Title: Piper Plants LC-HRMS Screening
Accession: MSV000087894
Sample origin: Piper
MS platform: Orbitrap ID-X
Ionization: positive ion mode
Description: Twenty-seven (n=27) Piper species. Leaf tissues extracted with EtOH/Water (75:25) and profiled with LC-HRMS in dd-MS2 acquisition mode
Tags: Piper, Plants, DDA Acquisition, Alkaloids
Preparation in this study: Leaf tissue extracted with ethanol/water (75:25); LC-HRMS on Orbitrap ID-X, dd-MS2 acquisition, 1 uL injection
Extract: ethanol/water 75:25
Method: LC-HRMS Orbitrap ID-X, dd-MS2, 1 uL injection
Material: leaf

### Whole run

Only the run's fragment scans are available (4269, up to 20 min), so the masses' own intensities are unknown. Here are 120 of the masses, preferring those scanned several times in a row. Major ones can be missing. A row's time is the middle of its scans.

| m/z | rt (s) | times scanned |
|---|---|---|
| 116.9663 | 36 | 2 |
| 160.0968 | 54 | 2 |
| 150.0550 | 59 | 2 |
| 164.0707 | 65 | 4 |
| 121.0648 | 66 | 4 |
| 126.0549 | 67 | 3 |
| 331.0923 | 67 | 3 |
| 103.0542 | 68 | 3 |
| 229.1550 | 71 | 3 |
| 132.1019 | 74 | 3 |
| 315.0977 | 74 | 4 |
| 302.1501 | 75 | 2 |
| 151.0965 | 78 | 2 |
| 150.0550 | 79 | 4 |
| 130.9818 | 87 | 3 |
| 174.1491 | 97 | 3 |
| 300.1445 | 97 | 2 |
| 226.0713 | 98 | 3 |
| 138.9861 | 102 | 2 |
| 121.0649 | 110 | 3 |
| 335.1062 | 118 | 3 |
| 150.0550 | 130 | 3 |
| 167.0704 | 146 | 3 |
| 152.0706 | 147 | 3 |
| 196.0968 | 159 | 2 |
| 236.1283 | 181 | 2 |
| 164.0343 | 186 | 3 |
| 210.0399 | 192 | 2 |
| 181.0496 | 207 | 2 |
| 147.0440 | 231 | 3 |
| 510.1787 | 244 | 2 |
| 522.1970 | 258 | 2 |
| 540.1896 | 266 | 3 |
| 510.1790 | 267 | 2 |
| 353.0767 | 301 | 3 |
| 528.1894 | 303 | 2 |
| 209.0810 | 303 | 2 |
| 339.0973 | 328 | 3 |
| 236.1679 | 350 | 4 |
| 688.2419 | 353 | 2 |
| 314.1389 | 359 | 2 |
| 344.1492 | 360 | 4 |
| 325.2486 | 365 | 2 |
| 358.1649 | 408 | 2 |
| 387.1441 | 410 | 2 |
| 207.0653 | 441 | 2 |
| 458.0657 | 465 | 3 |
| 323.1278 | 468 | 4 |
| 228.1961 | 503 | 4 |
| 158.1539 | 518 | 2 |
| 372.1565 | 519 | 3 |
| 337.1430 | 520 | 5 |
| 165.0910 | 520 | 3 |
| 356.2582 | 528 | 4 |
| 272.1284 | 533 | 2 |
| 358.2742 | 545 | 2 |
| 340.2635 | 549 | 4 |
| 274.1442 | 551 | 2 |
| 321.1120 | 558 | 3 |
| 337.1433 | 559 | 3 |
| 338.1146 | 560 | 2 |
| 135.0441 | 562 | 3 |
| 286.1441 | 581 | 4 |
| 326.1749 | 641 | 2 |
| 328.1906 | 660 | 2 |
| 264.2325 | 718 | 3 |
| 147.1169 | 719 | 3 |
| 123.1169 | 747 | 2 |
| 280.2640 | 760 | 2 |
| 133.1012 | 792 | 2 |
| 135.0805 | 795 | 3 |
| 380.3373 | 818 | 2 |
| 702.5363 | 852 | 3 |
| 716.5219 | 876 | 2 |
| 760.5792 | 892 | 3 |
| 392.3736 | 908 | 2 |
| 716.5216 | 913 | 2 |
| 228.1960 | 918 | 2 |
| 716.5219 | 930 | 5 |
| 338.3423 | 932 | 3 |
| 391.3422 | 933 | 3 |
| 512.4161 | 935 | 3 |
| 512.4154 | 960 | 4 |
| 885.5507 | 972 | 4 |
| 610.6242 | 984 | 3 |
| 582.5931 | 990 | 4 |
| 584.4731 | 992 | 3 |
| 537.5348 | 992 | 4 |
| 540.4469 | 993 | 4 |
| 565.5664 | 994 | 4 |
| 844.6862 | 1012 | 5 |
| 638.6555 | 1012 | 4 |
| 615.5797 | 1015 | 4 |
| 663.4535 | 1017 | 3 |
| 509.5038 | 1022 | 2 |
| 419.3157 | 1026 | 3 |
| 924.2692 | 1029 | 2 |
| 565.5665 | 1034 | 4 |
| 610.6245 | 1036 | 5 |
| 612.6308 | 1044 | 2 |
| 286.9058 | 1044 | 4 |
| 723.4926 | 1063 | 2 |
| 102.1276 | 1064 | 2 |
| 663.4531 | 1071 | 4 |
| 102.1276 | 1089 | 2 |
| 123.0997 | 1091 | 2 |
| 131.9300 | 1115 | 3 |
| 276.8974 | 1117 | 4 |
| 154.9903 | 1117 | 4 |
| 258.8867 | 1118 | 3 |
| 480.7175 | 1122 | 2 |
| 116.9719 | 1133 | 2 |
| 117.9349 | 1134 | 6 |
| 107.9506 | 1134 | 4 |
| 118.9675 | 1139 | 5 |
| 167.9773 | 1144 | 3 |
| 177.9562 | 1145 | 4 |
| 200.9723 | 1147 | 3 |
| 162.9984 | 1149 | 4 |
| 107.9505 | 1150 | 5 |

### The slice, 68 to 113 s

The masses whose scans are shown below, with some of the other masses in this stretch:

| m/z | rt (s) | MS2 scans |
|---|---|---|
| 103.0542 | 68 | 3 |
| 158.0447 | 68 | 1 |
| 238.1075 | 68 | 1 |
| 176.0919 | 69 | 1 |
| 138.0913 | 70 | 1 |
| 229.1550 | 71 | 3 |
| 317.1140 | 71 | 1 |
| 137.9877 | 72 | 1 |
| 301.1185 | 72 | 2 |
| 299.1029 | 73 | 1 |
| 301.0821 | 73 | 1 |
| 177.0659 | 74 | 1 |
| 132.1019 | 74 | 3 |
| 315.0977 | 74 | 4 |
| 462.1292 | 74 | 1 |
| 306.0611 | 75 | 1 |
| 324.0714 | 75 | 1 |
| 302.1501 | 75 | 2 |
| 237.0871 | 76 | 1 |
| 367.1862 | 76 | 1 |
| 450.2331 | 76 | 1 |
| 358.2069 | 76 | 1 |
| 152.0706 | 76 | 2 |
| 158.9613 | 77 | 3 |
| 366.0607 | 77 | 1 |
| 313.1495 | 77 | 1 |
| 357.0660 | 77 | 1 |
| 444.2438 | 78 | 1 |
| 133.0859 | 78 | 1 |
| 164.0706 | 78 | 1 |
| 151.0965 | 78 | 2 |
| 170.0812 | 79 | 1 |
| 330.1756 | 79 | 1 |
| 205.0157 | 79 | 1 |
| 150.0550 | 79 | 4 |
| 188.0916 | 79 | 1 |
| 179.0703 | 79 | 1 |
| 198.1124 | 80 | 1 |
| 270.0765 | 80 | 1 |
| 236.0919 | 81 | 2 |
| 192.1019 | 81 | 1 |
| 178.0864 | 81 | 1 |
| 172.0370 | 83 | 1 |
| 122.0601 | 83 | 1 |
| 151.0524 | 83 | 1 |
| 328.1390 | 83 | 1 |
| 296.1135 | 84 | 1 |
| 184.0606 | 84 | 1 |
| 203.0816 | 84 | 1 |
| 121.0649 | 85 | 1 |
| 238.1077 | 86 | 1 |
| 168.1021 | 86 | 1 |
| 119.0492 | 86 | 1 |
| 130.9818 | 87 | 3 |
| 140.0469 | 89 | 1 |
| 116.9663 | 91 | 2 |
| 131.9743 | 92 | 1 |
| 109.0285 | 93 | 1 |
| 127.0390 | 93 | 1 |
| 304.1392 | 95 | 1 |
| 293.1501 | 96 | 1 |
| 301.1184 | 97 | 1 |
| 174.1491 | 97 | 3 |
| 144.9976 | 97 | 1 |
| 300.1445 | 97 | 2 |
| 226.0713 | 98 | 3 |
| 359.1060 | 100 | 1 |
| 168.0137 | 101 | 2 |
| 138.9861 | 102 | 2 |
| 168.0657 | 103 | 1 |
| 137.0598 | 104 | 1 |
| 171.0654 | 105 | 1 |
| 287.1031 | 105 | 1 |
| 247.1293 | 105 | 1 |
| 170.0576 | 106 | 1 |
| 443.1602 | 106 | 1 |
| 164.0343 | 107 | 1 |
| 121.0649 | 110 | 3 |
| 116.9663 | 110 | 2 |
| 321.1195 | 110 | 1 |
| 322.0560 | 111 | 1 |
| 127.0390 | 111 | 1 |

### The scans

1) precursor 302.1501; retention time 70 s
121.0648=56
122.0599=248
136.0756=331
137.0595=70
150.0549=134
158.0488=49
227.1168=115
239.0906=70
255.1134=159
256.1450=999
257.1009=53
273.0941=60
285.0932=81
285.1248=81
C16H20N3O3+; most likely C16H19N3O3 as [M+H]+. No structure assigned.

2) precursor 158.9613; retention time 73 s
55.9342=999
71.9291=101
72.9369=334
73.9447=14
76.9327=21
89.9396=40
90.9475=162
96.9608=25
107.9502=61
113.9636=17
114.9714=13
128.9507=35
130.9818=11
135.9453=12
Reads as salt cluster ion. (p = 0.80)

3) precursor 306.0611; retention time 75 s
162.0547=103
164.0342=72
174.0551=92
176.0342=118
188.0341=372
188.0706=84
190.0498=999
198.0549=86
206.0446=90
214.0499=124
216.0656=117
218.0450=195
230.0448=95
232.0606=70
Tentative composition C14H12NO7+. (p = 0.54).
Peaks:
162.0547: C9H8NO2+
164.0342: C8H6NO3+
174.0551: C10H8NO2+
176.0342: C9H6NO3+
188.0341: C10H6NO3+
188.0706: C11H10NO2+
190.0498: C10H8NO3+
198.0549: C12H8NO2+
206.0446: C10H8NO4+
214.0499: C12H8NO3+ loss of C2H4O4
216.0656: C12H10NO3+ loss of C2H2O4
218.0450: C11H8NO4+ loss of C3H4O3
230.0448: C12H8NO4+ loss of C2H4O3
232.0606: C12H10NO4+ loss of C2H2O3

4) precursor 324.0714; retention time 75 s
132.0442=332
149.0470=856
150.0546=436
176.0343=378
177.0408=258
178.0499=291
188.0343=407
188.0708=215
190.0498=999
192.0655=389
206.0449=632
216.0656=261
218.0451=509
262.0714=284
C14H14NO8+; most likely C14H13NO8 as [M+H]+. No structure assigned. (p = 0.73).
Peaks:
132.0442: C8H6NO+
149.0470: C8H7NO2+•
150.0546: C8H8NO2+
176.0343: C9H6NO3+
177.0408: C9H7NO3+•
178.0499: C9H8NO3+
188.0343: C10H6NO3+
188.0708: C11H10NO2+
190.0498: C10H8NO3+
192.0655: C10H10NO3+
206.0449: C10H8NO4+
216.0656: C12H10NO3+
218.0451: C11H8NO4+
262.0714: C13H12NO5+ loss of CH2O3

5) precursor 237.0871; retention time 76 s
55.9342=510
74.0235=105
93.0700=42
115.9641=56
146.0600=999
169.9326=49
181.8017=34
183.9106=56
Tentatively Formylkynurenine, NC(CC(=O)c1ccccc1NC=O)C(=O)O (C11H12N2O4, [M+H]+). (p = 0.56).
Possible structures for C11H12N2O4 [M+H]+ (probability):
56% Formylkynurenine, NC(CC(=O)c1ccccc1NC=O)C(=O)O
14% 2-amino-3-[(3S)-3-hydroperoxyindol-3-yl]propanoic acid, NC(CC1(OO)C=Nc2ccccc21)C(=O)O
7% 3-(3-hydroxy-2-oxo-2,3-dihydro-1H-indol-3-yl)-alanine, NC(CC1(O)C(=O)Nc2ccccc21)C(=O)O
23% other
Peaks:
74.0235: C2H4NO2+
93.0700: C7H9+
146.0600: C9H8NO+ loss of C2H5NO3

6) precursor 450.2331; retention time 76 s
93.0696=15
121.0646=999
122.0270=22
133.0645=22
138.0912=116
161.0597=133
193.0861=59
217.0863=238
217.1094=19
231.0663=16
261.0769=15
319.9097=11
Tentative formulas, best first: C20H36NO10+, score 0.88. The first would be C20H32O10 as [M+NH4]+. If C20H36NO10+: fragments: 217.0863 C13H13O3+, 193.0861 C11H13O3+, 161.0597 C10H9O2+, 121.0646 C8H9O+.

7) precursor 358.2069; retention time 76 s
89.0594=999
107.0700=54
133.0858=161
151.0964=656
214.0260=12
Tentative formulas, best first: C14H32NO9+, score 0.76. The first would be C14H28O9 as [M+NH4]+. If C14H32NO9+: peaks explained: 151.0964 C6H15O4+, 133.0858 C6H13O3+, 107.0700 C4H11O3+, 89.0594 C4H9O2+.

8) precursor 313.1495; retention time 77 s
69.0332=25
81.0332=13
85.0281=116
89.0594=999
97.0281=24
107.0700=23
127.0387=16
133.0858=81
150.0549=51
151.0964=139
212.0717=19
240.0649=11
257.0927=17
C12H25O9+; most likely C12H24O9 as [M+H]+. No structure assigned. (p = 0.93).
Possible structures for C12H24O9 [M+H]+ (probability):
18% OCCOCCOCCOC1OC(CO)C(O)C(O)C1O (in silico)
82% other
Peaks:
85.0281: C4H5O2+
89.0594: C4H9O2+
133.0858: C6H13O3+
151.0964: C6H15O4+

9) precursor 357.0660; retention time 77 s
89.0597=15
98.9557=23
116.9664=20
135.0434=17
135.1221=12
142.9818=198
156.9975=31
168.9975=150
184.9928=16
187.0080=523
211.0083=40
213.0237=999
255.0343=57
The ion is best explained as C11H17O13+.
Peaks:
213.0237: C5H9O9+
255.0343: C7H11O10+

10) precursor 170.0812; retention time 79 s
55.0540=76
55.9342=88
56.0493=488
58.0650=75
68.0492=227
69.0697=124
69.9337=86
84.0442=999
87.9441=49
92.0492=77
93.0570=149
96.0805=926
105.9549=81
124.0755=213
Composition C8H12NO3+; not identified further. (p = 0.99).
Possible structures for C8H11NO3 [M+H]+ (probability):
10% prop-2-enyl (2S)-5-oxopyrrolidine-2-carboxylate, C=CCOC(=O)C1CCC(=O)N1
8% 1-cyclopropyl-5-oxopyrrolidine-2-carboxylic acid, O=C(O)C1CCC(=O)N1C1CC1
82% other
Peaks:
55.0540: C4H7+
56.0493: C3H6N+
58.0650: C3H8N+
68.0492: C4H6N+
69.0697: C5H9+
84.0442: C4H6NO+ loss of C4H6O2
92.0492: C6H6N+ loss of C2H6O3
93.0570: C6H7N+•
96.0805: C6H10N+ loss of C2H2O3
124.0755: C7H10NO+ loss of CH2O2

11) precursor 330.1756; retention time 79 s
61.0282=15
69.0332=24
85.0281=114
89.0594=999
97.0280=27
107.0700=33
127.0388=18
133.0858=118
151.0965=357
Comes out with scan 8, and together they fit one molecule, C12H24O9, as [M+H]+ there and [M+NH4]+ here. The ion is then C12H28NO9+.
Possible structures for C12H24O9 [M+NH4]+ (probability):
17% OCCOCCOCCOC1OC(CO)C(O)C(O)C1O (in silico)
83% other
Peaks:
85.0281: C4H5O2+
89.0594: C4H9O2+
133.0858: C6H13O3+
151.0965: C6H15O4+

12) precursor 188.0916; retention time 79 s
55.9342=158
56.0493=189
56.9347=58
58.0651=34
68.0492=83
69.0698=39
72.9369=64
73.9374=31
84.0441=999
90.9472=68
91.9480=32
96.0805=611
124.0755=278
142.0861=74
C8H14NO4+; most likely C8H13NO4 as [M+H]+. No structure assigned. (p = 0.73).
Possible structures for C8H13NO4 [M+H]+ (probability):
30% 1-(2-hydroxypropyl)-5-oxopyrrolidine-2-carboxylic acid, CC(O)CN1C(=O)CCC1C(=O)O
15% 2-(cyclopropylamino)pentanedioic acid, O=C(O)CCC(NC1CC1)C(=O)O
12% 2-(prop-2-enylamino)pentanedioic acid, C=CCNC(CCC(=O)O)C(=O)O
43% other
Peaks:
56.0493: C3H6N+
68.0492: C4H6N+
84.0441: C4H6NO+
96.0805: C6H10N+ loss of C2H4O4
124.0755: C7H10NO+ loss of CH2O2 + H2O
142.0861: C7H12NO2+ loss of CH2O2

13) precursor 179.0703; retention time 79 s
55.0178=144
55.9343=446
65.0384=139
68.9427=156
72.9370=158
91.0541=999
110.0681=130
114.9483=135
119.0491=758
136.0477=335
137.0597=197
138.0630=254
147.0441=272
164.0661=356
Tentative composition C10H11O3+. This spectrum alone may not be enough to confirm it. (p = 0.68).
Peaks:
55.0178: C3H3O+
65.0384: C5H5+
91.0541: C7H7+ loss of C3H4O3
119.0491: C8H7O+ loss of C2H4O2
137.0597: C8H9O2+ loss of C2H2O
147.0441: C9H7O2+ loss of CH4O

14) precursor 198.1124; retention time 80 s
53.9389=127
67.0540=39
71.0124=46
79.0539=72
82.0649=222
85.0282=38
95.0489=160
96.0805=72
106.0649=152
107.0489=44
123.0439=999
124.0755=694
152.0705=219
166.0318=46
C10H16NO3+; most likely C10H15NO3 as [M+H]+. No structure assigned. (p = 0.98).
Peaks:
71.0124: C3H3O2+
79.0539: C6H7+
82.0649: C5H8N+
95.0489: C6H7O+
96.0805: C6H10N+
106.0649: C7H8N+ loss of C3H8O3
107.0489: C7H7O+ loss of C3H9NO2
123.0439: C7H7O2+ loss of C3H9NO
124.0755: C7H10NO+ loss of C3H6O2
152.0705: C8H10NO2+ loss of C2H6O

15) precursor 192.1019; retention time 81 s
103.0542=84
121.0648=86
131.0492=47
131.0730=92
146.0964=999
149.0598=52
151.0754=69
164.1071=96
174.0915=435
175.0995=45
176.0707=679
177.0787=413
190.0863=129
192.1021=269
Composition C11H14NO2+; not identified further. (p = 0.98).
Peaks:
103.0542: C8H7+ loss of C3H7NO2
121.0648: C8H9O+ loss of C3H5NO
131.0492: C9H7O+ loss of C2H7NO
146.0964: C10H12N+ loss of CH2O2
149.0598: C9H9O2+ loss of C2H5N
151.0754: C9H11O2+ loss of C2H3N
164.1071: C10H14NO+ loss of CO
174.0915: C11H12NO+ loss of H2O
176.0707: C10H10NO2+ loss of CH4
177.0787: C10H11NO2+•
192.1021: C11H14NO2+ (precursor)

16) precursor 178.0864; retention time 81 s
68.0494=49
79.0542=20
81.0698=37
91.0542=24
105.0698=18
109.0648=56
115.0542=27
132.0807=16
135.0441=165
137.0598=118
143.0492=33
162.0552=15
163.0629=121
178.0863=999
Composition C10H12NO2+; not identified further. (p = 1.00).
Peaks:
68.0494: C4H6N+
79.0542: C6H7+ loss of C4H5NO2
81.0698: C6H9+ loss of C4H3NO2
91.0542: C7H7+ loss of C3H5NO2
105.0698: C8H9+ loss of C2H3NO2
109.0648: C7H9O+ loss of C3H3NO
115.0542: C9H7+ loss of CH5NO2
132.0807: C9H10N+ loss of CH2O2
135.0441: C8H7O2+ loss of C2H5N
137.0598: C8H9O2+ loss of C2H3N
143.0492: C10H7O+ loss of H2O + NH3
162.0552: C9H8NO2+ loss of CH4
163.0629: C9H9NO2+•
178.0863: C10H12NO2+ (precursor)

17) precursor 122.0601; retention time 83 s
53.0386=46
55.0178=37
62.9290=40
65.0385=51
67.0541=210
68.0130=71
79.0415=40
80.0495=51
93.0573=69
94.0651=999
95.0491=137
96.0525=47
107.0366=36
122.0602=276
Composition C7H8NO+; not identified further. (p = 1.00).
Peaks:
53.0386: C4H5+ loss of C3H3NO
65.0385: C5H5+ loss of C2H3NO
67.0541: C5H7+ loss of C2HNO
68.0130: C3H2NO+ loss of C4H6
80.0495: C5H6N+ loss of C2H2O
94.0651: C6H8N+ loss of CO
95.0491: C6H7O+ loss of HCN
122.0602: C7H8NO+ (precursor)

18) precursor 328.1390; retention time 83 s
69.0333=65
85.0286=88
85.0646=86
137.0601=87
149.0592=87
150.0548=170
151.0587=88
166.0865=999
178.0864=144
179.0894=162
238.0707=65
Composition C15H22NO7+; not identified further. (p = 0.93).
Possible structures for C15H21NO7 [M+H]+ (probability):
7% OCC1OC(Oc2cc3c(cc2O)CCNC3)C(O)C(O)C1O (in silico)
6% OCC1OC(Oc2cc(O)cc3c2CNCC3)C(O)C(O)C1O
87% other
Peaks:
69.0333: C4H5O+
85.0286: C4H5O2+
85.0646: C5H9O+
137.0601: C8H9O2+
149.0592: C9H9O2+
150.0548: C8H8NO2+
166.0865: C9H12NO2+
178.0864: C10H12NO2+
238.0707: C11H12NO5+ loss of C4H10O2

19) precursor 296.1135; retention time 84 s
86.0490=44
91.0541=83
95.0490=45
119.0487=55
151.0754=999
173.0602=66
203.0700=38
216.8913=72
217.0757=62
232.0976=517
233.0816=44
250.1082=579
Composition C14H18NO6+; not identified further.

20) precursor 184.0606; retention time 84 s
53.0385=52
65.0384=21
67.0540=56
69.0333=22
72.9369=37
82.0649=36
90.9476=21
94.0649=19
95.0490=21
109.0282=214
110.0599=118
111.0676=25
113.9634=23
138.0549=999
Composition C8H10NO4+; not identified further. (p = 1.00).
Possible structures for C8H9NO4 [M+H]+ (probability):
14% 2-(4-methyl-2,6-dioxo-3H-pyridin-1-yl)acetic acid, CC1=CC(=O)N(CC(=O)O)C(=O)C1
86% other
Peaks:
53.0385: C4H5+
67.0540: C5H7+
109.0282: C6H5O2+ loss of C2H5NO2
110.0599: C6H8NO+ loss of C2H2O3
138.0549: C7H8NO2+ loss of CH2O2

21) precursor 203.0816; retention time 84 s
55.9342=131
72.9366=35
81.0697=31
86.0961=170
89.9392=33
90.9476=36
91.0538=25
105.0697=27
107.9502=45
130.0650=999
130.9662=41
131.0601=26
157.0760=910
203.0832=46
Composition C11H11N2O2+; not identified further. (p = 1.00).
Possible structures for C11H10N2O2 [M+H]+ (probability):
11% Imino-tryptophan, N=C(Cc1c[nH]c2ccccc12)C(=O)O
89% other
Peaks:
130.0650: C9H8N+ loss of C2H3NO2
157.0760: C10H9N2+ loss of CH2O2
203.0832: C11H11N2O2+ (precursor)

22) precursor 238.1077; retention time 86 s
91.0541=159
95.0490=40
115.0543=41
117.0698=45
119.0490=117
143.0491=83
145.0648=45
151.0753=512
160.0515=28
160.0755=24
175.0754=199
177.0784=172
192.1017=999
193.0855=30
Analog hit: 3-Methyl-L-phenylalanine | Cc1cccc(CC(N)C(=O)O)c1 | [M+H]+ | delta +58.0055 | +C2H2O2. Formula C12H15NO4, [M+H]+. The link is tentative.
Peaks:
91.0541: C7H7+
95.0490: C6H7O+
115.0543: C9H7+
117.0698: C9H9+
145.0648: C10H9O+ loss of C2H7NO3
151.0753: C9H11O2+ loss of C3H5NO2
175.0754: C11H11O2+ loss of CH5NO2
177.0784: C10H11NO2+•
192.1017: C11H14NO2+ loss of CH2O2

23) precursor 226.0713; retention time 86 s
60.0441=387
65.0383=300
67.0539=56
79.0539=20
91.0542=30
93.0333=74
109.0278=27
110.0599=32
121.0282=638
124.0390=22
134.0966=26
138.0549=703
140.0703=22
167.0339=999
C10H12NO5+; most likely C10H11NO5 as [M+H]+. No structure assigned. (p = 0.93).
Peaks:
60.0441: C2H6NO+
65.0383: C5H5+
67.0539: C5H7+
93.0333: C6H5O+
121.0282: C7H5O2+
138.0549: C7H8NO2+ loss of C3H4O3
167.0339: C8H7O4+ loss of C2H5NO

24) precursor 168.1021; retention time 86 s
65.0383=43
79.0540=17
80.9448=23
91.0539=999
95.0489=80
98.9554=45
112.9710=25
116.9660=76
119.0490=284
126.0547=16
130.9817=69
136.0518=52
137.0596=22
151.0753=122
3-methoxytyramine, C9H13NO2, [M+H]+, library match (level 2). SMILES COc1cc(CCN)ccc1O.
Peaks:
65.0383: C5H5+
79.0540: C6H7+ loss of C3H7NO2
91.0539: C7H7+ benzyl/tropylium
95.0489: C6H7O+ loss of C3H7NO
119.0490: C8H7O+
137.0596: C8H9O2+ loss of CH5N
151.0753: C9H11O2+ loss of NH3

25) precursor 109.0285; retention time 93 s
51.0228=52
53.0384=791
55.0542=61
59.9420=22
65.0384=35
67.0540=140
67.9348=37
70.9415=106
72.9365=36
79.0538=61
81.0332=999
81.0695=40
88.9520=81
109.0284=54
Composition C6H5O2+; not identified further. (p = 1.00).
Possible structures (probability):
21% 5-Hydroxymethyl-2-furancarboxaldehyde, O=Cc1ccc(CO)o1 as [M+H-H2O]+
4% 1,4-benzoquinone, O=C1C=CC(=O)C=C1 as [M+H]+
75% other
Peaks:
51.0228: C4H3+ loss of C2H2O2
53.0384: C4H5+ loss of C2O2
81.0332: C5H5O+ loss of CO
109.0284: C6H5O2+ (precursor)

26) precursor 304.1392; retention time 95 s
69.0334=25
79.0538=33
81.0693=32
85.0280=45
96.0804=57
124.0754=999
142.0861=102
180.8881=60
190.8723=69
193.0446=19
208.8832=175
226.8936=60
C13H22NO7+; most likely C13H21NO7 as [M+H]+. No structure assigned. (p = 0.75).
Peaks:
85.0280: C4H5O2+
96.0804: C6H10N+
124.0754: C7H10NO+
142.0861: C7H12NO2+

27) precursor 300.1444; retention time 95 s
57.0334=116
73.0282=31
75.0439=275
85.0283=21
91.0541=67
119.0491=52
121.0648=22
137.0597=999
Composition C14H22NO6+; not identified further. (p = 1.00).
Peaks:
57.0334: C3H5O+
75.0439: C3H7O2+
91.0541: C7H7+
119.0491: C8H7O+
137.0597: C8H9O2+

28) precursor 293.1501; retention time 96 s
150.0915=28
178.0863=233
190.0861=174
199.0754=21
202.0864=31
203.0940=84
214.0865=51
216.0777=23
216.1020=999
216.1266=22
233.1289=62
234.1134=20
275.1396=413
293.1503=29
Reads as calcium adduct ion (CaC9H25N4O4+). (p = 0.59)

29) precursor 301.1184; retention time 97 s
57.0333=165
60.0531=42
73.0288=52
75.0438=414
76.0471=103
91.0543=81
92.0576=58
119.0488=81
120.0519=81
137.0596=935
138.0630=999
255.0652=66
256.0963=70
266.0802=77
Tentative composition C16H17N2O4+. (p = 0.71).
Peaks:
57.0333: C3H5O+
73.0288: C3H5O2+
75.0438: C3H7O2+
91.0543: C7H7+
119.0488: C8H7O+
137.0596: C8H9O2+
255.0652: C15H11O4+ loss of CH6N2
256.0963: C15H14NO3+ loss of CH3NO
266.0802: C16H12NO3+ loss of H2O + NH3

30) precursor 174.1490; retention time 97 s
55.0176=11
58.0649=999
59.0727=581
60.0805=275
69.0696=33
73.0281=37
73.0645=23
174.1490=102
Composition C9H20NO2+; not identified further. (p = 1.00).
Peaks:
58.0649: C3H8N+
60.0805: C3H10N+
174.1490: C9H20NO2+ (precursor)

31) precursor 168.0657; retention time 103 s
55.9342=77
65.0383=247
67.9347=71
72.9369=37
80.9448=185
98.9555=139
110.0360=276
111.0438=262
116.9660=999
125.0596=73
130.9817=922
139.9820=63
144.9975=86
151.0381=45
Tentative composition C8H10NO3+. Some main peaks are unassigned, so the spectrum may be mixed.

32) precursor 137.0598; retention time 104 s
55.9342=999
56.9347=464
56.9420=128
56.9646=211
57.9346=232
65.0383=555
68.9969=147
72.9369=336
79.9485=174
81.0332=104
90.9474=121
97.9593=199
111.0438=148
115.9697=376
C8H9O2+; most likely C8H8O2 as [M+H]+. No structure assigned. Some main peaks are unassigned, so the spectrum may be mixed.

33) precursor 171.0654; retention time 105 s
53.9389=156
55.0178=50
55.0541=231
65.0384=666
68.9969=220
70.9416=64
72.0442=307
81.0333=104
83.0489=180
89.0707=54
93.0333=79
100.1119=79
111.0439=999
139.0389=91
C8H11O4+; most likely C8H10O4 as [M+H]+. No structure assigned. (p = 0.99).
Peaks:
55.0178: C3H3O+
55.0541: C4H7+
65.0384: C5H5+
68.9969: C3HO2+
81.0333: C5H5O+ loss of C3H6O3
83.0489: C5H7O+ loss of C3H4O3
93.0333: C6H5O+ loss of C2H6O3
111.0439: C6H7O2+ loss of C2H4O2
139.0389: C7H7O3+ loss of CH4O

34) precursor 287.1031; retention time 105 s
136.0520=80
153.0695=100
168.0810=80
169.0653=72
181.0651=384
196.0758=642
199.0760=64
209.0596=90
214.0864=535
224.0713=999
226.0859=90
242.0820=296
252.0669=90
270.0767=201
Tentative composition C15H15N2O4+. (p = 0.84).
Peaks:
153.0695: C12H9+
168.0810: C12H10N+
169.0653: C12H9O+
181.0651: C13H9O+
196.0758: C13H10NO+ loss of C2H5NO3
209.0596: C14H9O2+ loss of CH6N2O2
214.0864: C13H12NO2+ loss of C2H3NO2
226.0859: C14H12NO2+ loss of CH3NO2

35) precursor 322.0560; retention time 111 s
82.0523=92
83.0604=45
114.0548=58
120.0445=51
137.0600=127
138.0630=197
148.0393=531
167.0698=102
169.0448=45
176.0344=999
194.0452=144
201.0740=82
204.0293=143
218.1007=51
Fragments with one fitting formula: 137.0600 C8H9O2+, 114.0548 C5H8NO2+.

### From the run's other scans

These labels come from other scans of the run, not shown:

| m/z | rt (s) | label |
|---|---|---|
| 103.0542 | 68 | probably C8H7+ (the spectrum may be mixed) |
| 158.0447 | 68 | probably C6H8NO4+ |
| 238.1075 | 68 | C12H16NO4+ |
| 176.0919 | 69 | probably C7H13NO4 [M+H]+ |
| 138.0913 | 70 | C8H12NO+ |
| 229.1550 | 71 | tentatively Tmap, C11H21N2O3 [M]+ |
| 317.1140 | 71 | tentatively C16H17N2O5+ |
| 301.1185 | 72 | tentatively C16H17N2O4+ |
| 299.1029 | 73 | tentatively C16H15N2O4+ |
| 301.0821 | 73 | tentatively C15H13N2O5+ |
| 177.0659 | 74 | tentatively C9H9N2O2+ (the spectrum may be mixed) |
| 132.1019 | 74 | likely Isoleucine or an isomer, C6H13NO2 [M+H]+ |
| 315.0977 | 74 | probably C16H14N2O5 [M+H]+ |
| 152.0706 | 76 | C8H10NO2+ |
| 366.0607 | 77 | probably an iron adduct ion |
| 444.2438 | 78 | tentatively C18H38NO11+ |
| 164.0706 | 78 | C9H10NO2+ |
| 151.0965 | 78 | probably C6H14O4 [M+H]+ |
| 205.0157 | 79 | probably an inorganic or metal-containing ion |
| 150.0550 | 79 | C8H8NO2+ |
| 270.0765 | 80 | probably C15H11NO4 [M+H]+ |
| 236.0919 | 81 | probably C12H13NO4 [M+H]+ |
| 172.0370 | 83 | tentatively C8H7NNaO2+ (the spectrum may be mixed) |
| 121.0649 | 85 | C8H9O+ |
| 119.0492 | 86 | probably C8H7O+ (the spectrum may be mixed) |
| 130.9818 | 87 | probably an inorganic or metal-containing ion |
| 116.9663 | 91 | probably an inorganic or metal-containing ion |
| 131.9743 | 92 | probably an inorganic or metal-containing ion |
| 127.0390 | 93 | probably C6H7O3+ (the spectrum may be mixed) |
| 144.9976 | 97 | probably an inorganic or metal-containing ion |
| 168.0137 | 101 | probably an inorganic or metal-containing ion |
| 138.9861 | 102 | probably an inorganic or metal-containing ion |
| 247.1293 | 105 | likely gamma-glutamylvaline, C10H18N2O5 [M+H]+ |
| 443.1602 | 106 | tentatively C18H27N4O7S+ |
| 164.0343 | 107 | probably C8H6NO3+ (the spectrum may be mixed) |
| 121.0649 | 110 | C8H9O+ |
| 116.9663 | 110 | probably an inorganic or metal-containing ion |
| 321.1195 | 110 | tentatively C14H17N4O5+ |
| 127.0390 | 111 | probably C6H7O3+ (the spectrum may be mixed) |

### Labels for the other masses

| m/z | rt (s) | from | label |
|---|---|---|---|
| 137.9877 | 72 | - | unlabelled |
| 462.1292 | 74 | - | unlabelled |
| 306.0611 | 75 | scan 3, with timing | probably [M+H-H2O]+ of the molecule that gives 324.0714 (C14H13NO8) |
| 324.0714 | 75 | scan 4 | probably C14H13NO8 [M+H]+ |
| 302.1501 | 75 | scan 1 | probably C16H19N3O3 [M+H]+ |
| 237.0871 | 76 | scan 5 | tentatively Formylkynurenine, C11H12N2O4 [M+H]+ |
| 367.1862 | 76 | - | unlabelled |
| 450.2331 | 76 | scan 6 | unlabelled |
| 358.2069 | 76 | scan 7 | unlabelled |
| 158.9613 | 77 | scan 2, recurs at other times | probably a salt cluster ion (perhaps background, or a peak's tail) |
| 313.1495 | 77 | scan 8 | probably C12H24O9 [M+H]+ |
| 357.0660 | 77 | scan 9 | C11H17O13+ |
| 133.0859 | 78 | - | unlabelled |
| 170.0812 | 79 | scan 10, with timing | probably [M+H-H2O]+ of the molecule that gives 188.0916 (C8H13NO4) |
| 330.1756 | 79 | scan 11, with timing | probably [M+NH4]+ of the molecule that gives 313.1495 (C12H24O9) |
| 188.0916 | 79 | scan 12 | probably C8H13NO4 [M+H]+ |
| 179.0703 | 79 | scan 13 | tentatively C10H11O3+ |
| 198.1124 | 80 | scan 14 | probably C10H15NO3 [M+H]+ |
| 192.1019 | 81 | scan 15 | C11H14NO2+ |
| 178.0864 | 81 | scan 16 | C10H12NO2+ |
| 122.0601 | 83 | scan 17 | C7H8NO+ |
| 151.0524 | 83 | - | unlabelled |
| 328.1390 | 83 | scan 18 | C15H22NO7+ |
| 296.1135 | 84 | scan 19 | probably C14H18NO6+ |
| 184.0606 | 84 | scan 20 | C8H10NO4+ |
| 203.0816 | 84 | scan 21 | C11H11N2O2+ |
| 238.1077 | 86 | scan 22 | probably C12H15NO4 [M+H]+ |
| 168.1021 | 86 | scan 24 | putatively 3-methoxytyramine, C9H13NO2 [M+H]+ |
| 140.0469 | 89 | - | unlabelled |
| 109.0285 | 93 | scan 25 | C6H5O2+ |
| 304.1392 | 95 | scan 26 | probably C13H21NO7 [M+H]+ |
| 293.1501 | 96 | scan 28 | probably a calcium adduct ion |
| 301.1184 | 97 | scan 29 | tentatively C16H17N2O4+ |
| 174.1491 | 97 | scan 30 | C9H20NO2+ |
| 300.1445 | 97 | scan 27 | C14H22NO6+ |
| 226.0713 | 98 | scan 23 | probably C10H11NO5 [M+H]+ |
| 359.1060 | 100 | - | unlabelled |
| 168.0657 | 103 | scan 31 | tentatively C8H10NO3+ (the spectrum may be mixed) |
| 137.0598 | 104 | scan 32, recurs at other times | probably C8H8O2 [M+H]+ (the spectrum may be mixed) (perhaps background, or a peak's tail) |
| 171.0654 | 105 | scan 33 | probably C8H10O4 [M+H]+ |
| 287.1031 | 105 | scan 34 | tentatively C15H15N2O4+ |
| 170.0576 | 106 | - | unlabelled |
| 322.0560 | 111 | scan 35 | unlabelled |

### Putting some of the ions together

- At 75 s, 2 masses probably come from one molecule, C14H13NO8: 324.0714 [M+H]+ and 306.0611 [M+H-H2O]+.
- At 77 s, 2 masses probably come from one molecule, C12H24O9: 313.1495 [M+H]+ and 330.1756 [M+NH4]+.
- At 79 s, 2 masses probably come from one molecule, C8H13NO4: 188.0916 [M+H]+ and 170.0812 [M+H-H2O]+.